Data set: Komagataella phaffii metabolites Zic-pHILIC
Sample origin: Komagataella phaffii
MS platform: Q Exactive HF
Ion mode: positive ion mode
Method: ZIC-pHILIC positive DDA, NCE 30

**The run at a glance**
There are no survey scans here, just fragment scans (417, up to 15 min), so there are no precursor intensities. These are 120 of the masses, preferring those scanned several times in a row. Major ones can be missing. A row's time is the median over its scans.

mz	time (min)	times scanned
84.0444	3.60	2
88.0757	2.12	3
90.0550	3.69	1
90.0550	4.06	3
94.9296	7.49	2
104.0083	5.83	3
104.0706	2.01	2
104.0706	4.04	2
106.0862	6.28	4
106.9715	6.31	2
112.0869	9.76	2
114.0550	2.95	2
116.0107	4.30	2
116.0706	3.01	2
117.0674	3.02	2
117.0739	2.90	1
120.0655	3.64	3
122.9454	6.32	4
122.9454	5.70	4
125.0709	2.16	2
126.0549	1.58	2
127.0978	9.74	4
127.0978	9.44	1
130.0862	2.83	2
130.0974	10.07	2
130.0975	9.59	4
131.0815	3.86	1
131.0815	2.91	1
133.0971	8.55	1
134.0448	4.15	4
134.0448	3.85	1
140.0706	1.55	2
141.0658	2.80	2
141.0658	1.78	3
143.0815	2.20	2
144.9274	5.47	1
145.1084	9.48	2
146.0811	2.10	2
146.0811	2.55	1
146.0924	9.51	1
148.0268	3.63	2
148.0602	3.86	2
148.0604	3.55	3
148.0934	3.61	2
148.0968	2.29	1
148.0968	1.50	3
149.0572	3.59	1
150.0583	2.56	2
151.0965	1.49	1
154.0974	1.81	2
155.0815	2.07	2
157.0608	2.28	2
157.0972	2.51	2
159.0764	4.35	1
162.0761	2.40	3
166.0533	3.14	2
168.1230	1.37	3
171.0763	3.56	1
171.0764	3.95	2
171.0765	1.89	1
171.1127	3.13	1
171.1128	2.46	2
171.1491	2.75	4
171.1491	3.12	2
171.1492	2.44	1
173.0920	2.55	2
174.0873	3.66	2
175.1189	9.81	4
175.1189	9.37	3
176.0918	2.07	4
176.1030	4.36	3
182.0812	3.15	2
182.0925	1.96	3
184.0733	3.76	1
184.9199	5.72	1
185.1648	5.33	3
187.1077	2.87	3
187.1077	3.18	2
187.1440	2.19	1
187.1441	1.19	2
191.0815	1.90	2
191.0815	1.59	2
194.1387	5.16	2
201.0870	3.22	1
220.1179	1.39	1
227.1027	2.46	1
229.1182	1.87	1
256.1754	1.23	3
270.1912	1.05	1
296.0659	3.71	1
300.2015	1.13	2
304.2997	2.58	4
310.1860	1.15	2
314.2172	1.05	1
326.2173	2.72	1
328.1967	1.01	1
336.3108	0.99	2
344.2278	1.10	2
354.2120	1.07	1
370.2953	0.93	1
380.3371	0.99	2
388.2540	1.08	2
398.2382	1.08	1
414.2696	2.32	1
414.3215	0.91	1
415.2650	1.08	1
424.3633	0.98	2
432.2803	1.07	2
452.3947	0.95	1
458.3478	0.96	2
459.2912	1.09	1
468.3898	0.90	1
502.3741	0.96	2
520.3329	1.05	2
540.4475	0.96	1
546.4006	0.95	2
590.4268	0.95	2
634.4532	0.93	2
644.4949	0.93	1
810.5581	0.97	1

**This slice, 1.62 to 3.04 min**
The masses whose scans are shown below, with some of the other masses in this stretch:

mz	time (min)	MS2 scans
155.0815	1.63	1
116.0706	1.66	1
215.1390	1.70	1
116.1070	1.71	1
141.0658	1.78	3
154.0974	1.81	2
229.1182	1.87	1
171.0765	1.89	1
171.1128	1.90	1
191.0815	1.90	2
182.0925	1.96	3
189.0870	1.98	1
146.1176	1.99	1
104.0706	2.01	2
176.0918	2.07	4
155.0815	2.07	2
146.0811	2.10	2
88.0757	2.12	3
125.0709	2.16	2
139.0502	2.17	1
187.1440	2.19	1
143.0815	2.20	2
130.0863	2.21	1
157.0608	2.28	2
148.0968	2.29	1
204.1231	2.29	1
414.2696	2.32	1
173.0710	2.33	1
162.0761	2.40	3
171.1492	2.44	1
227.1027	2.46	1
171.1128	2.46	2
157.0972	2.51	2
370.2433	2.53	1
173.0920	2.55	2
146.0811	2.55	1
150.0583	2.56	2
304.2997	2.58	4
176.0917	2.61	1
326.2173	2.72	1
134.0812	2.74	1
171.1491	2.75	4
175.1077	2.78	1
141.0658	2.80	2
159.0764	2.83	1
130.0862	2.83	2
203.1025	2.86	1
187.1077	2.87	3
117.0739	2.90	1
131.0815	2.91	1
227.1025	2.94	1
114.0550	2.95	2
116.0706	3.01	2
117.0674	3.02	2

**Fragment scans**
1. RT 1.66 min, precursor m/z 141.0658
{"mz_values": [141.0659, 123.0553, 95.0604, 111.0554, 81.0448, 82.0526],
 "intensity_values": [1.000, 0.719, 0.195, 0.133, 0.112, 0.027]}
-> Likely formula C6H8N2O2 ([M+H]+, ion C6H9N2O2+). Confidence 0.97.
Candidates for C6H8N2O2 [M+H]+, with the chance of each: 2-hydroxy-3-(1H-imidazol-5-yl)propanal, O=CC(O)Cc1cnc[nH]1: 0.29; imidazole propionate, O=C(O)CCc1c[nH]cn1: 0.03; not listed: 0.68
Peak formulas, by exact mass: 141.0659: C6H9N2O2+ (precursor); 123.0553: C6H7N2O+; 111.0554: C5H7N2O+; 95.0604: C5H7N2+; 81.0448: C4H5N2+

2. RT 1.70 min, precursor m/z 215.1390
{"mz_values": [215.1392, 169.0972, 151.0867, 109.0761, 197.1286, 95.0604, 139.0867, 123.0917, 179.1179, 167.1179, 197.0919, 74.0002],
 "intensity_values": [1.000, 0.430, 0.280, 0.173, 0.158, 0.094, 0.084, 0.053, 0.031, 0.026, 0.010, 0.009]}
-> Likely formula C10H18N2O3 ([M+H]+, ion C10H19N2O3+). Confidence 0.97.
Peak formulas, by exact mass: 215.1392: C10H19N2O3+ (precursor); 197.1286: C10H17N2O2+; 179.1179: C10H15N2O+; 169.0972: C8H13N2O2+; 167.1179: C9H15N2O+; 151.0867: C8H11N2O+; 139.0867: C7H11N2O+; 123.0917: C7H11N2+; 109.0761: C6H9N2+; 95.0604: C5H7N2+

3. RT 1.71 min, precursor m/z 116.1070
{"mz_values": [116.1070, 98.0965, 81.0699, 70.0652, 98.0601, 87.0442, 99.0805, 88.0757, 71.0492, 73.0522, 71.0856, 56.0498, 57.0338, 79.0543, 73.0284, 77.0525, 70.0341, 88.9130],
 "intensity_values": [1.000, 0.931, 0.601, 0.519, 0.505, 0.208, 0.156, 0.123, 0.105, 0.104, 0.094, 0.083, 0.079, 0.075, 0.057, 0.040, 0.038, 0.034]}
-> The ion is C6H14NO+. Confidence 1.00.
Peak formulas, by exact mass: 116.1070: C6H14NO+ (precursor); 99.0805: C6H11O+; 98.0965: C6H12N+; 88.0757: C4H10NO+; 81.0699: C6H9+; 71.0856: C5H11+; 71.0492: C4H7O+; 70.0652: C4H8N+; 57.0338: C3H5O+; 56.0498: C3H6N+

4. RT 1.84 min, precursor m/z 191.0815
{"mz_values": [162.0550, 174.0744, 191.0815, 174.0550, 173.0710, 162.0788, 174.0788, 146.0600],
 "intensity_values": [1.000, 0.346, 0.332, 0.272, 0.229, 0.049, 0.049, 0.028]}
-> The ion is C10H11N2O2+. Confidence 0.97.
Peak formulas, by exact mass: 191.0815: C10H11N2O2+ (precursor); 174.0550: C10H8NO2+; 173.0710: C10H9N2O+; 162.0550: C9H8NO2+

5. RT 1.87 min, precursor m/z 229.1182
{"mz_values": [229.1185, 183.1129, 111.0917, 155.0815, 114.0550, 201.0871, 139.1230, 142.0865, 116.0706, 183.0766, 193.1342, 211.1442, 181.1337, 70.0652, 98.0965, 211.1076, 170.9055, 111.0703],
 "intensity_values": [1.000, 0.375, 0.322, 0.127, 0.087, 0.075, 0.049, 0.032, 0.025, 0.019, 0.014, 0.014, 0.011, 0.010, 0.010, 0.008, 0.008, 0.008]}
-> Likely formula C10H16N2O4 ([M+H]+, ion C10H17N2O4+). Confidence 0.74. Class: Carboxylic acids and derivatives.
Peak formulas, by exact mass: 229.1185: C10H17N2O4+ (precursor); 201.0871: C8H13N2O4+; 183.1129: C9H15N2O2+; 183.0766: C8H11N2O3+; 155.0815: C7H11N2O2+; 142.0865: C7H12NO2+; 139.1230: C8H15N2+; 116.0706: C5H10NO2+; 114.0550: C5H8NO2+; 111.0917: C6H11N2+

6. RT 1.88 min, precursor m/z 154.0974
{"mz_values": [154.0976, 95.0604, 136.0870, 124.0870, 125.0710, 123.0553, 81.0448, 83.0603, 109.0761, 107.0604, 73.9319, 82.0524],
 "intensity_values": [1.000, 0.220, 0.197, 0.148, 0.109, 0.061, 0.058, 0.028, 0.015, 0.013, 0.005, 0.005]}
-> The ion is C7H12N3O+. Confidence 1.00.
Peak formulas, by exact mass: 154.0976: C7H12N3O+ (precursor); 136.0870: C7H10N3+; 125.0710: C6H9N2O+; 124.0870: C6H10N3+; 123.0553: C6H7N2O+; 109.0761: C6H9N2+; 107.0604: C6H7N2+; 95.0604: C5H7N2+; 83.0603: C4H7N2+; 81.0448: C4H5N2+

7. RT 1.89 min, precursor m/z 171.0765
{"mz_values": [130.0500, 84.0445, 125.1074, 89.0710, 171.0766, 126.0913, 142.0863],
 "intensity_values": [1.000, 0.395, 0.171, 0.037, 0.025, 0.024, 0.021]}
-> The ion is C7H11N2O3+. Confidence 1.00.
Peak formulas, by exact mass: 171.0766: C7H11N2O3+ (precursor); 130.0500: C5H8NO3+; 84.0445: C4H6NO+

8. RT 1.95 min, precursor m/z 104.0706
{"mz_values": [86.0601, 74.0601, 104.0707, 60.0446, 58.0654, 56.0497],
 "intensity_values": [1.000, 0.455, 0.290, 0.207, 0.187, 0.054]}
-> Likely formula C4H9NO2 ([M+H]+, ion C4H10NO2+). Confidence 0.95.
Candidates for C4H9NO2 [M+H]+, with the chance of each: [3-(hydroxymethyl)aziridin-2-yl]methanol, OCC1NC1CO: 0.06; 2-(2-hydroxyethylamino)acetaldehyde, O=CCNCCO: 0.05; not listed: 0.89
Peak formulas, by exact mass: 104.0707: C4H10NO2+ (precursor); 86.0601: C4H8NO+; 74.0601: C3H8NO+; 60.0446: C2H6NO+; 58.0654: C3H8N+; 56.0497: C3H6N+

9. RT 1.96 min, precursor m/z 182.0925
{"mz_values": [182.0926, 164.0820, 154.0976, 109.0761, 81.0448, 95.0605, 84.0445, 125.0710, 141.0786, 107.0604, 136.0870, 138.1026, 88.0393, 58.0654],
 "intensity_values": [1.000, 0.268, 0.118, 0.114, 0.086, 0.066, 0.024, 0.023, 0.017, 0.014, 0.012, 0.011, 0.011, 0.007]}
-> Likely formula C8H11N3O2 ([M+H]+, ion C8H12N3O2+). Confidence 0.99.
Peak formulas, by exact mass: 182.0926: C8H12N3O2+ (precursor); 164.0820: C8H10N3O+; 154.0976: C7H12N3O+; 138.1026: C7H12N3+; 136.0870: C7H10N3+; 125.0710: C6H9N2O+; 109.0761: C6H9N2+; 107.0604: C6H7N2+; 95.0605: C5H7N2+; 84.0445: C4H6NO+; 81.0448: C4H5N2+

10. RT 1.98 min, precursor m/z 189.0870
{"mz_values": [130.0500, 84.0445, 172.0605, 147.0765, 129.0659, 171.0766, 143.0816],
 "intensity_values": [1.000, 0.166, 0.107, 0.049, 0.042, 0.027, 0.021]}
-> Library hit: Aceglutamide; C7H12N2O4; [M+H]+; CC(=O)NC(CCC(N)=O)C(=O)O.
Peak formulas, by exact mass: 172.0605: C7H10NO4+; 171.0766: C7H11N2O3+; 147.0765: C5H11N2O3+; 143.0816: C6H11N2O2+; 130.0500: C5H8NO3+; 129.0659: C5H9N2O2+; 84.0445: C4H6NO+

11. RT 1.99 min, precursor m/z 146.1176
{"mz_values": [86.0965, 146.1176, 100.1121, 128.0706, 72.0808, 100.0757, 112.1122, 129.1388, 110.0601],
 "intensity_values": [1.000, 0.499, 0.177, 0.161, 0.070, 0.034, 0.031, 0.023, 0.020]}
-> The ion is C7H16NO2+. Confidence 1.00. Class: Carboxylic acids and derivatives.
Peak formulas, by exact mass: 146.1176: C7H16NO2+ (precursor); 100.1121: C6H14N+; 86.0965: C5H12N+; 72.0808: C4H10N+

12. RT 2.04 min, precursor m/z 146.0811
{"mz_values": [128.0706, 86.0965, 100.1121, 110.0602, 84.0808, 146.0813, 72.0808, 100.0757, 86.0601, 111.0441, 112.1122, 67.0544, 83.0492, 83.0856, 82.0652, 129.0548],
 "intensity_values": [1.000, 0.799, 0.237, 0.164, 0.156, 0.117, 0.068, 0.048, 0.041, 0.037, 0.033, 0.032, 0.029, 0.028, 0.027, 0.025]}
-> Likely formula C6H11NO3 ([M+H]+, ion C6H12NO3+). Confidence 0.78.
Peak formulas, by exact mass: 146.0813: C6H12NO3+ (precursor); 128.0706: C6H10NO2+; 110.0602: C6H8NO+; 100.0757: C5H10NO+; 86.0601: C4H8NO+; 84.0808: C5H10N+; 72.0808: C4H10N+

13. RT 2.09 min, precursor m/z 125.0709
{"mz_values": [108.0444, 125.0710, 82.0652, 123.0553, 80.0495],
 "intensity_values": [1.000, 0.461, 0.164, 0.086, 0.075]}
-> The ion is C6H9N2O+. Confidence 1.00.
Peak formulas, by exact mass: 125.0710: C6H9N2O+ (precursor); 108.0444: C6H6NO+; 82.0652: C5H8N+; 80.0495: C5H6N+

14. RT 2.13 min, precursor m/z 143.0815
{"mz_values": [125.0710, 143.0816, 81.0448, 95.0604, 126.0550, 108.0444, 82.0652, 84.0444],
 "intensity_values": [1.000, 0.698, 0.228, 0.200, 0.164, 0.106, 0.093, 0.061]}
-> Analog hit: Histidinol | NC(CO)Cc1cnc[nH]1 | [M+H]+ | delta +0.9840 | +O -HN. So [M+H]+ of C6H10N2O2. Reads as NH replaced by O (such as amide to acid). Treat the relationship as a lead only.
Peak formulas, by exact mass: 143.0816: C6H11N2O2+ (precursor); 126.0550: C6H8NO2+; 125.0710: C6H9N2O+; 108.0444: C6H6NO+; 95.0604: C5H7N2+; 84.0444: C4H6NO+; 81.0448: C4H5N2+

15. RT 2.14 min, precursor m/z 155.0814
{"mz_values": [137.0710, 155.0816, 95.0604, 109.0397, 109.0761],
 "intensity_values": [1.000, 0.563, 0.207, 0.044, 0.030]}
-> Likely formula C7H10N2O2 ([M+H]+, ion C7H11N2O2+). Confidence 1.00.
Peak formulas, by exact mass: 155.0816: C7H11N2O2+ (precursor); 137.0710: C7H9N2O+; 109.0397: C5H5N2O+; 95.0604: C5H7N2+

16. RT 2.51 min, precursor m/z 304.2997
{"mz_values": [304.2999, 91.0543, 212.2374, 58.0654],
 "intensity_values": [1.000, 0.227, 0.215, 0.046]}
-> Benzododecinium, CCCCCCCCCCCC[N+](C)(C)Cc1ccccc1 or a close isomer (C21H38N, [M]+). Confidence 0.96. Class: Benzene and substituted derivatives.
Peak formulas, by exact mass: 304.2999: C21H38N+ (precursor); 212.2374: C14H30N+; 91.0543: C7H7+; 58.0654: C3H8N+

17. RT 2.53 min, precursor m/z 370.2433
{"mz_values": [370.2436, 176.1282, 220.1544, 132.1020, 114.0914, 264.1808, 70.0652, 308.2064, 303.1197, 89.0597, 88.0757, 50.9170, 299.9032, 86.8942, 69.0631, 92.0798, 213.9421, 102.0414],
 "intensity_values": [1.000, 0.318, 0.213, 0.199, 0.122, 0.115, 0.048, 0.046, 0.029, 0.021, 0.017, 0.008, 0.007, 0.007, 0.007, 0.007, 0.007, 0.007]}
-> Likely formula C16H35NO8 ([M+H]+, ion C16H36NO8+). Confidence 0.91.
Peak formulas, by exact mass: 370.2436: C16H36NO8+ (precursor); 308.2064: C14H30NO6+; 264.1808: C12H26NO5+; 220.1544: C10H22NO4+; 176.1282: C8H18NO3+; 132.1020: C6H14NO2+; 114.0914: C6H12NO+; 89.0597: C4H9O2+; 88.0757: C4H10NO+; 70.0652: C4H8N+

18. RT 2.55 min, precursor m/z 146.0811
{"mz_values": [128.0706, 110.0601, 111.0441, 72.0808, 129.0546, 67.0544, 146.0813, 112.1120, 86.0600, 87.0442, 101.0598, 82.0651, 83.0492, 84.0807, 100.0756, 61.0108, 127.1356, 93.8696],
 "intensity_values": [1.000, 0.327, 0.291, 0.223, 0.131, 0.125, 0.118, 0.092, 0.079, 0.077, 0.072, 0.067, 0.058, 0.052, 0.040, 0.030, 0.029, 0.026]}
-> Likely formula C6H11NO3 ([M+H]+, ion C6H12NO3+). Confidence 0.82.
Peak formulas, by exact mass: 146.0813: C6H12NO3+ (precursor); 129.0546: C6H9O3+; 128.0706: C6H10NO2+; 111.0441: C6H7O2+; 110.0601: C6H8NO+; 101.0598: C5H9O2+; 87.0442: C4H7O2+; 86.0600: C4H8NO+; 84.0807: C5H10N+; 83.0492: C5H7O+; 82.0651: C5H8N+; 72.0808: C4H10N+; 67.0544: C5H7+

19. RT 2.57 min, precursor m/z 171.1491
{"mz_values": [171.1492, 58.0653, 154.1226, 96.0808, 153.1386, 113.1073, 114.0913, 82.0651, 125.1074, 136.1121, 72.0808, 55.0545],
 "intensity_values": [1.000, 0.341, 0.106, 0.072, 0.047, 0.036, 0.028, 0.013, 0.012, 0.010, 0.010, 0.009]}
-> Likely formula C9H18N2O ([M+H]+, ion C9H19N2O+). Confidence 0.98.
Candidates for C9H18N2O [M+H]+, with the chance of each: CC1(C)CC(=NO)CC(C)(C)N1: 0.38; not listed: 0.62
Peak formulas, by exact mass: 171.1492: C9H19N2O+ (precursor); 154.1226: C9H16NO+; 153.1386: C9H17N2+; 114.0913: C6H12NO+; 113.1073: C6H13N2+; 96.0808: C6H10N+; 58.0653: C3H8N+

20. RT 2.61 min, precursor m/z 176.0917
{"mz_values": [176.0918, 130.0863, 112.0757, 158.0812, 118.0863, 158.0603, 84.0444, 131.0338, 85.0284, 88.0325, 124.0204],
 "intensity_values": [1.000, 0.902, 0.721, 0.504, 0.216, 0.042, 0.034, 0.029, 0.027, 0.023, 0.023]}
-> Level 2: C7H13NO4 | [M+H]+ | CCNC(CCC(=O)O)C(=O)O.
Peak formulas, by exact mass: 176.0918: C7H14NO4+ (precursor); 158.0812: C7H12NO3+; 131.0338: C5H7O4+; 130.0863: C6H12NO2+; 112.0757: C6H10NO+; 85.0284: C4H5O2+; 84.0444: C4H6NO+

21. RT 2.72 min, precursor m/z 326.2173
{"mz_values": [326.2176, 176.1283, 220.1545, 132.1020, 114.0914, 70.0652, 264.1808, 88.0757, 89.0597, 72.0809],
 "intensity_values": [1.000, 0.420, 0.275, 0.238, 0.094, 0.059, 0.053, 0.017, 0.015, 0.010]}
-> Likely formula C14H31NO7 ([M+H]+, ion C14H32NO7+). Confidence 0.95.
Candidates for C14H31NO7 [M+H]+, with the chance of each: OCCOCCOCCNCCOCCOCCOCCO: 0.41; OCCOCCOCCN(CCOCCO)CCOCCO: 0.21; 2-[bis[2-[2-(2-hydroxyethoxy)ethoxy]ethyl]amino]ethanol, OCCOCCOCCN(CCO)CCOCCOCCO: 0.12; OCCOCCNCCOCCOCCOCCOCCO: 0.04; OCCOCCOCCOCCN(CCO)CCOCCO: 0.04; not listed: 0.18
Peak formulas, by exact mass: 326.2176: C14H32NO7+ (precursor); 264.1808: C12H26NO5+; 220.1545: C10H22NO4+; 176.1283: C8H18NO3+; 132.1020: C6H14NO2+; 114.0914: C6H12NO+; 70.0652: C4H8N+

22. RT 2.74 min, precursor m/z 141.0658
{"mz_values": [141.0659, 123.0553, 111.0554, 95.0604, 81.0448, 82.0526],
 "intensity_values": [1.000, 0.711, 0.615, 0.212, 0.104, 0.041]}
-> Likely formula C6H8N2O2 ([M+H]+, ion C6H9N2O2+). Confidence 0.97.
Candidates for C6H8N2O2 [M+H]+, with the chance of each: 2-hydroxy-3-(1H-imidazol-5-yl)propanal, O=CC(O)Cc1cnc[nH]1: 0.24; imidazole propionate, O=C(O)CCc1c[nH]cn1: 0.03; not listed: 0.73
Peak formulas, by exact mass: 141.0659: C6H9N2O2+ (precursor); 123.0553: C6H7N2O+; 111.0554: C5H7N2O+; 95.0604: C5H7N2+; 81.0448: C4H5N2+

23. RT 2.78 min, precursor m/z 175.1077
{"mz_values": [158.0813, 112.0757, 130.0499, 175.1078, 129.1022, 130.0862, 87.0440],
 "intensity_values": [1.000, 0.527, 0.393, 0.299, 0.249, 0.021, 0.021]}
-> Likely formula C7H14N2O3 ([M+H]+, ion C7H15N2O3+). Confidence 0.70.
Candidates for C7H14N2O3 [M+H]+, with the chance of each: N-Alpha-Acetyl-Ornithine, CC(=O)NC(CCCN)C(=O)O: 0.20; Glutamine, N-ethyl-, CCNC(CCC(N)=O)C(=O)O: 0.03; not listed: 0.77
Peak formulas, by exact mass: 175.1078: C7H15N2O3+ (precursor); 158.0813: C7H12NO3+; 130.0499: C5H8NO3+; 129.1022: C6H13N2O+; 112.0757: C6H10NO+

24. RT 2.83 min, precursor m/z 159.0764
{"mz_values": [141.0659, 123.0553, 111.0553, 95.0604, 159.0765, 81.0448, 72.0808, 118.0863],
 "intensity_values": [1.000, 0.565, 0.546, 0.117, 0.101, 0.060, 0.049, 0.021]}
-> Likely 1-(1H-imidazol-4-yl)propane-1,2,3-triol, OCC(O)C(O)c1c[nH]cn1 (C6H10N2O3, [M+H]+). Confidence 0.75.
Candidates for C6H10N2O3 [M+H]+, with the chance of each: 1-(1H-imidazol-4-yl)propane-1,2,3-triol, OCC(O)C(O)c1c[nH]cn1: 0.75; not listed: 0.25
Peak formulas, by exact mass: 159.0765: C6H11N2O3+ (precursor); 141.0659: C6H9N2O2+; 123.0553: C6H7N2O+; 111.0553: C5H7N2O+; 95.0604: C5H7N2+; 81.0448: C4H5N2+; 72.0808: C4H10N+

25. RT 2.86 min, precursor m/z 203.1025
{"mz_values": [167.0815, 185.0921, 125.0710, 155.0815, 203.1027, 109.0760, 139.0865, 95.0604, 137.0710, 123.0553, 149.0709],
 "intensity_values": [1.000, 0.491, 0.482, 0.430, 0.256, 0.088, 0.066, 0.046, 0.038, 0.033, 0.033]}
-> Likely formula C8H14N2O4 ([M+H]+, ion C8H15N2O4+). Confidence 0.99.
Candidates for C8H14N2O4 [M+H]+, with the chance of each: Cc1ncc(C(O)C(O)C(O)CO)[nH]1 (in silico): 0.12; Cn1cnc(C(O)C(O)C(O)CO)c1 (in silico): 0.03; not listed: 0.85
Peak formulas, by exact mass: 203.1027: C8H15N2O4+ (precursor); 185.0921: C8H13N2O3+; 167.0815: C8H11N2O2+; 155.0815: C7H11N2O2+; 139.0865: C7H11N2O+; 125.0710: C6H9N2O+; 109.0760: C6H9N2+; 95.0604: C5H7N2+

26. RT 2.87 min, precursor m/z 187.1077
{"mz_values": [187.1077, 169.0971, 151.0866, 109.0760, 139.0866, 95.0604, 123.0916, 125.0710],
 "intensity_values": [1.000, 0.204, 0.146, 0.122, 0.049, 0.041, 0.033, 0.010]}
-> Likely formula C8H14N2O3 ([M+H]+, ion C8H15N2O3+). Confidence 0.92. Class: Azoles.
Peak formulas, by exact mass: 187.1077: C8H15N2O3+ (precursor); 169.0971: C8H13N2O2+; 151.0866: C8H11N2O+; 139.0866: C7H11N2O+; 125.0710: C6H9N2O+; 123.0916: C7H11N2+; 109.0760: C6H9N2+; 95.0604: C5H7N2+

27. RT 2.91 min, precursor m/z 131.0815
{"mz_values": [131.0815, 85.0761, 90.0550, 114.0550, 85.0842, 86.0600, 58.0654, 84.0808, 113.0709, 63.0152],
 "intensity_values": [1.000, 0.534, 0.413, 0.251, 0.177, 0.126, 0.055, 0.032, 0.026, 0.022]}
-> The ion is C5H11N2O2+. Confidence 1.00. Class: Carboxylic acids and derivatives.
Peak formulas, by exact mass: 131.0815: C5H11N2O2+ (precursor); 114.0550: C5H8NO2+; 113.0709: C5H9N2O+; 90.0550: C3H8NO2+; 86.0600: C4H8NO+; 85.0761: C4H9N2+; 58.0654: C3H8N+

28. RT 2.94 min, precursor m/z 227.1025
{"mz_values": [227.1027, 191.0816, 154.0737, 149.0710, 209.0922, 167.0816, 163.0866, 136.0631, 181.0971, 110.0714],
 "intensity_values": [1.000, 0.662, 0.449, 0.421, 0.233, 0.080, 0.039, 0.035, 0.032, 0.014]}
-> Likely formula C10H14N2O4 ([M+H]+, ion C10H15N2O4+). Confidence 0.81.
Peak formulas, by exact mass: 227.1027: C10H15N2O4+ (precursor); 209.0922: C10H13N2O3+; 191.0816: C10H11N2O2+; 181.0971: C9H13N2O2+; 167.0816: C8H11N2O2+; 163.0866: C9H11N2O+; 154.0737: C7H10N2O2+•; 149.0710: C8H9N2O+

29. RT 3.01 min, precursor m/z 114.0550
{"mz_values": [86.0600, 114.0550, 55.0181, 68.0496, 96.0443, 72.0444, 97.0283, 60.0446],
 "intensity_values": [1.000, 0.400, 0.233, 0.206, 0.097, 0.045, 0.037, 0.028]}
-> The ion is C5H8NO2+. Confidence 1.00.
Peak formulas, by exact mass: 114.0550: C5H8NO2+ (precursor); 96.0443: C5H6NO+; 86.0600: C4H8NO+; 72.0444: C3H6NO+; 68.0496: C4H6N+; 55.0181: C3H3O+

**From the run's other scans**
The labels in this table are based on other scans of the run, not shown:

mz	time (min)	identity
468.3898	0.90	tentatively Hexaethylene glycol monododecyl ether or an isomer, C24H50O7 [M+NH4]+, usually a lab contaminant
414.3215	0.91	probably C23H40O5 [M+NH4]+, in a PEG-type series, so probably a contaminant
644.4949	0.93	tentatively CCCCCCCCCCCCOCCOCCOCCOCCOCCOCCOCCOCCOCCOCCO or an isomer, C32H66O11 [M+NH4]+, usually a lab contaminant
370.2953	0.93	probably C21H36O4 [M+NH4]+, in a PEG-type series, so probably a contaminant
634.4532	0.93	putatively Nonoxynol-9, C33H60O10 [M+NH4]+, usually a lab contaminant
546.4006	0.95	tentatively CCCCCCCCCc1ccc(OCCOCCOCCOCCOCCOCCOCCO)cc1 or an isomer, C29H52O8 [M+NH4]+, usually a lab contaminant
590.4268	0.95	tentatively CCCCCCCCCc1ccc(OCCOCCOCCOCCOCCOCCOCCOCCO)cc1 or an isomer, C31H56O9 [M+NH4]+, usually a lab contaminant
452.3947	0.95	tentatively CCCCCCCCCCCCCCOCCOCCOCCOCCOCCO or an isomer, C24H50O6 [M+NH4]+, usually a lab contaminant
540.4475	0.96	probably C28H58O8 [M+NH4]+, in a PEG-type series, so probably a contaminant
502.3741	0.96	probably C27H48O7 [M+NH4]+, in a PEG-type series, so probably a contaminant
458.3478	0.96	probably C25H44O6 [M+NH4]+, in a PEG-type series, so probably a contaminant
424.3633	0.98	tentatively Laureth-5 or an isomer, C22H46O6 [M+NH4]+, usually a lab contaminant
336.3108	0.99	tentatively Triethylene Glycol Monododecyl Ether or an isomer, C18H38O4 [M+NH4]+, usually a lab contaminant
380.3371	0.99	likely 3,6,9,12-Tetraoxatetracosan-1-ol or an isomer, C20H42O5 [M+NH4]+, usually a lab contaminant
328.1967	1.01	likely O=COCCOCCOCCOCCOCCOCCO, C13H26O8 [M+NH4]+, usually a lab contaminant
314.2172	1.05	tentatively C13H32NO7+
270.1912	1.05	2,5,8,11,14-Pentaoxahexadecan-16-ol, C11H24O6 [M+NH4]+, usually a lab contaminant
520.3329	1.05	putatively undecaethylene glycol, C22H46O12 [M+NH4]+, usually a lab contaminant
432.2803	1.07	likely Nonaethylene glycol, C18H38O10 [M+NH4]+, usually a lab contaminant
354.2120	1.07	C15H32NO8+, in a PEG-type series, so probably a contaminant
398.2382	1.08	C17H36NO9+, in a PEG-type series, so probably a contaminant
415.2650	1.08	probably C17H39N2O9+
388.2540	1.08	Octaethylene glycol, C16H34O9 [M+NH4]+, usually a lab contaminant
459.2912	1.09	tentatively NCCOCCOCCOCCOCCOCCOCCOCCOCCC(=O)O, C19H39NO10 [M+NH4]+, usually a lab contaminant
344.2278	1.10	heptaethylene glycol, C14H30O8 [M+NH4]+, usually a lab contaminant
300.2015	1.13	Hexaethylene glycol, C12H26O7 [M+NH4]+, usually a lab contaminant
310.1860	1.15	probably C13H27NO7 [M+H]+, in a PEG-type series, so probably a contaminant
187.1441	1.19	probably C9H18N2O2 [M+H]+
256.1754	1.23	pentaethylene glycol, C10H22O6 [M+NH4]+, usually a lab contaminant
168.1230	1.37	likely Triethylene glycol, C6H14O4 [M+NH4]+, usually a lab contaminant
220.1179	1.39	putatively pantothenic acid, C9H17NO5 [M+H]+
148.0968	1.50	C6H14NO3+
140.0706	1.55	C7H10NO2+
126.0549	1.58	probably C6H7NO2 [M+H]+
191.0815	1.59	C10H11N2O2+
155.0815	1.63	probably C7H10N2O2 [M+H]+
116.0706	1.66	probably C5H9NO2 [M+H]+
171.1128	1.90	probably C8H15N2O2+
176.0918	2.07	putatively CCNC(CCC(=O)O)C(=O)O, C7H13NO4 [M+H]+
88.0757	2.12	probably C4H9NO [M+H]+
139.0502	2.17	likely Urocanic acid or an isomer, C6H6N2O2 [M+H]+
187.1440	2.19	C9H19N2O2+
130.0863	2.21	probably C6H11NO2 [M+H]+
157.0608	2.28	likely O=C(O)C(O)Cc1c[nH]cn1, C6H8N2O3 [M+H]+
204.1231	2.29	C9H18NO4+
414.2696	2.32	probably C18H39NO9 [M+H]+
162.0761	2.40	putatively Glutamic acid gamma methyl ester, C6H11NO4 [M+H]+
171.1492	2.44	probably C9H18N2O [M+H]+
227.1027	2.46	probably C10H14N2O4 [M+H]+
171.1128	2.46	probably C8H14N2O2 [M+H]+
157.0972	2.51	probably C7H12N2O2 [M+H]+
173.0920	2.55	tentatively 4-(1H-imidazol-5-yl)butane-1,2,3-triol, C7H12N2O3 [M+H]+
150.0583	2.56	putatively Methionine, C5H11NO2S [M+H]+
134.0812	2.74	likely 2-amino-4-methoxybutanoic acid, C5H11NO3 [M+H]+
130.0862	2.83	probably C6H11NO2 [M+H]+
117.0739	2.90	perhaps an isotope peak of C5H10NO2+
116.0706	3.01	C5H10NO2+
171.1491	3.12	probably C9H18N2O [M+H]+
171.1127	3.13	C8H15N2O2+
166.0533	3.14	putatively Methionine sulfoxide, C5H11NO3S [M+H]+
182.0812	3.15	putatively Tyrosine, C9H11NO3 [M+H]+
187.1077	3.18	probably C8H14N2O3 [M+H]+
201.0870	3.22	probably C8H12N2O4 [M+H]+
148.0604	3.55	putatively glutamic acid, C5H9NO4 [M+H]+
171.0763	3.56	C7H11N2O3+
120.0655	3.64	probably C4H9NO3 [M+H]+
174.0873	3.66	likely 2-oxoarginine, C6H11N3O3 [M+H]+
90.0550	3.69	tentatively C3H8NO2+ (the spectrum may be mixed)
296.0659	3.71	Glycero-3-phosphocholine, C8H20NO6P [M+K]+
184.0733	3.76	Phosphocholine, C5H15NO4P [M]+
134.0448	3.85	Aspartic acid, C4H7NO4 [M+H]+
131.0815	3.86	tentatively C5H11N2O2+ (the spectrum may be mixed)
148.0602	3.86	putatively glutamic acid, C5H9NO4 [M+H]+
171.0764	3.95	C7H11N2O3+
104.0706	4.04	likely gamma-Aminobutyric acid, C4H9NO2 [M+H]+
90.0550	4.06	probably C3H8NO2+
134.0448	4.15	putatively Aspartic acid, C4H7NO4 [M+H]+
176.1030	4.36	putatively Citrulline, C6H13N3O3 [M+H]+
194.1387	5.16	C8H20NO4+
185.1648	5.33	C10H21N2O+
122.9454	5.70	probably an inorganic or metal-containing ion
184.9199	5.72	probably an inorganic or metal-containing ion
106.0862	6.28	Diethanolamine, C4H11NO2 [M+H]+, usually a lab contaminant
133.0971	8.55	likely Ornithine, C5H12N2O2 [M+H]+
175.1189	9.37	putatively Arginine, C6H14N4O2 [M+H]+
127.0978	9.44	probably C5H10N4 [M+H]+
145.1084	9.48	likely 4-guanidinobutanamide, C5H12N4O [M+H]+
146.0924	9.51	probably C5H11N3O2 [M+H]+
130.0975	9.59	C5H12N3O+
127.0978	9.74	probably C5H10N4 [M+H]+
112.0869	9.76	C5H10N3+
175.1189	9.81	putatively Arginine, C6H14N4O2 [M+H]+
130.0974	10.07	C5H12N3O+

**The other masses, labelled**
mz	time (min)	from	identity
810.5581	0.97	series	probably an ethoxylated polymer, one of a series with steps of C2H4O
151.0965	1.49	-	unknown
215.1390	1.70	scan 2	probably C10H18N2O3 [M+H]+
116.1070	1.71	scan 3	C6H14NO+
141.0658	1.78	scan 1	probably C6H8N2O2 [M+H]+
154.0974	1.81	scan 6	C7H12N3O+
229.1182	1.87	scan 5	probably C10H16N2O4 [M+H]+
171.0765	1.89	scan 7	C7H11N2O3+
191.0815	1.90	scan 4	C10H11N2O2+
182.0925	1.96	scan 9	probably C8H11N3O2 [M+H]+
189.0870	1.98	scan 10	putatively Aceglutamide, C7H12N2O4 [M+H]+
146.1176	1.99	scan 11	C7H16NO2+
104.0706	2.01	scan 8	probably C4H9NO2 [M+H]+
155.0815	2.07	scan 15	probably C7H10N2O2 [M+H]+
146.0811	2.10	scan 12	probably C6H11NO3 [M+H]+
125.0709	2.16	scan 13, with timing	probably [M+H-H2O]+ of the molecule that gives 143.0815 (C6H10N2O2)
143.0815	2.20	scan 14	probably C6H10N2O2 [M+H]+
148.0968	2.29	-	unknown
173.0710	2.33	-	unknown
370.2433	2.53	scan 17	probably C16H35NO8 [M+H]+
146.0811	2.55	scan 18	probably C6H11NO3 [M+H]+
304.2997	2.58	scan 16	Benzododecinium or an isomer, C21H38N [M]+, usually a lab contaminant
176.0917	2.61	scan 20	putatively CCNC(CCC(=O)O)C(=O)O, C7H13NO4 [M+H]+
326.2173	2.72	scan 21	probably C14H31NO7 [M+H]+
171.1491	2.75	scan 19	probably C9H18N2O [M+H]+
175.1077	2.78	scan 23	probably C7H14N2O3 [M+H]+
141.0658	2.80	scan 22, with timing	probably [M+H-H2O]+ of the molecule that gives 159.0764 (likely 1-(1H-imidazol-4-yl)propane-1,2,3-triol)
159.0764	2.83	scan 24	likely 1-(1H-imidazol-4-yl)propane-1,2,3-triol, C6H10N2O3 [M+H]+
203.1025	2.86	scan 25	probably C8H14N2O4 [M+H]+
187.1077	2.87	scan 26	probably C8H14N2O3 [M+H]+
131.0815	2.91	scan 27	C5H11N2O2+
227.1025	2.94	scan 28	probably C10H14N2O4 [M+H]+
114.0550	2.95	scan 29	C5H8NO2+
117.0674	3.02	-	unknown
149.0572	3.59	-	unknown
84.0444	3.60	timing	probably [M+H-2H2O]+ of the molecule that gives 120.0655 (C4H9NO3)
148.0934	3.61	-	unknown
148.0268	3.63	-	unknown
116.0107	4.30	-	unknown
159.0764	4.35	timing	probably [M+H-NH3]+ of the molecule that gives 176.1030 (putatively Citrulline)
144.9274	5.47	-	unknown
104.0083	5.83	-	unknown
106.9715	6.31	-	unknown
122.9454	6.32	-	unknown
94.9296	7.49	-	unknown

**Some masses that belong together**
- At 2.20 min, 2 masses probably come from one molecule, C6H10N2O2: 143.0815 [M+H]+ and 125.0709 [M+H-H2O]+.
- At 2.83 min, 2 masses probably come from one molecule, likely 1-(1H-imidazol-4-yl)propane-1,2,3-triol (C6H10N2O3): 159.0764 [M+H]+ and 141.0658 [M+H-H2O]+.
- At 3.64 min, 2 masses probably come from one molecule, C4H9NO3: 120.0655 [M+H]+ and 84.0444 [M+H-2H2O]+.
- At 4.36 min, 2 masses probably come from one molecule, putatively Citrulline (C6H13N3O3): 176.1030 [M+H]+ and 159.0764 [M+H-NH3]+.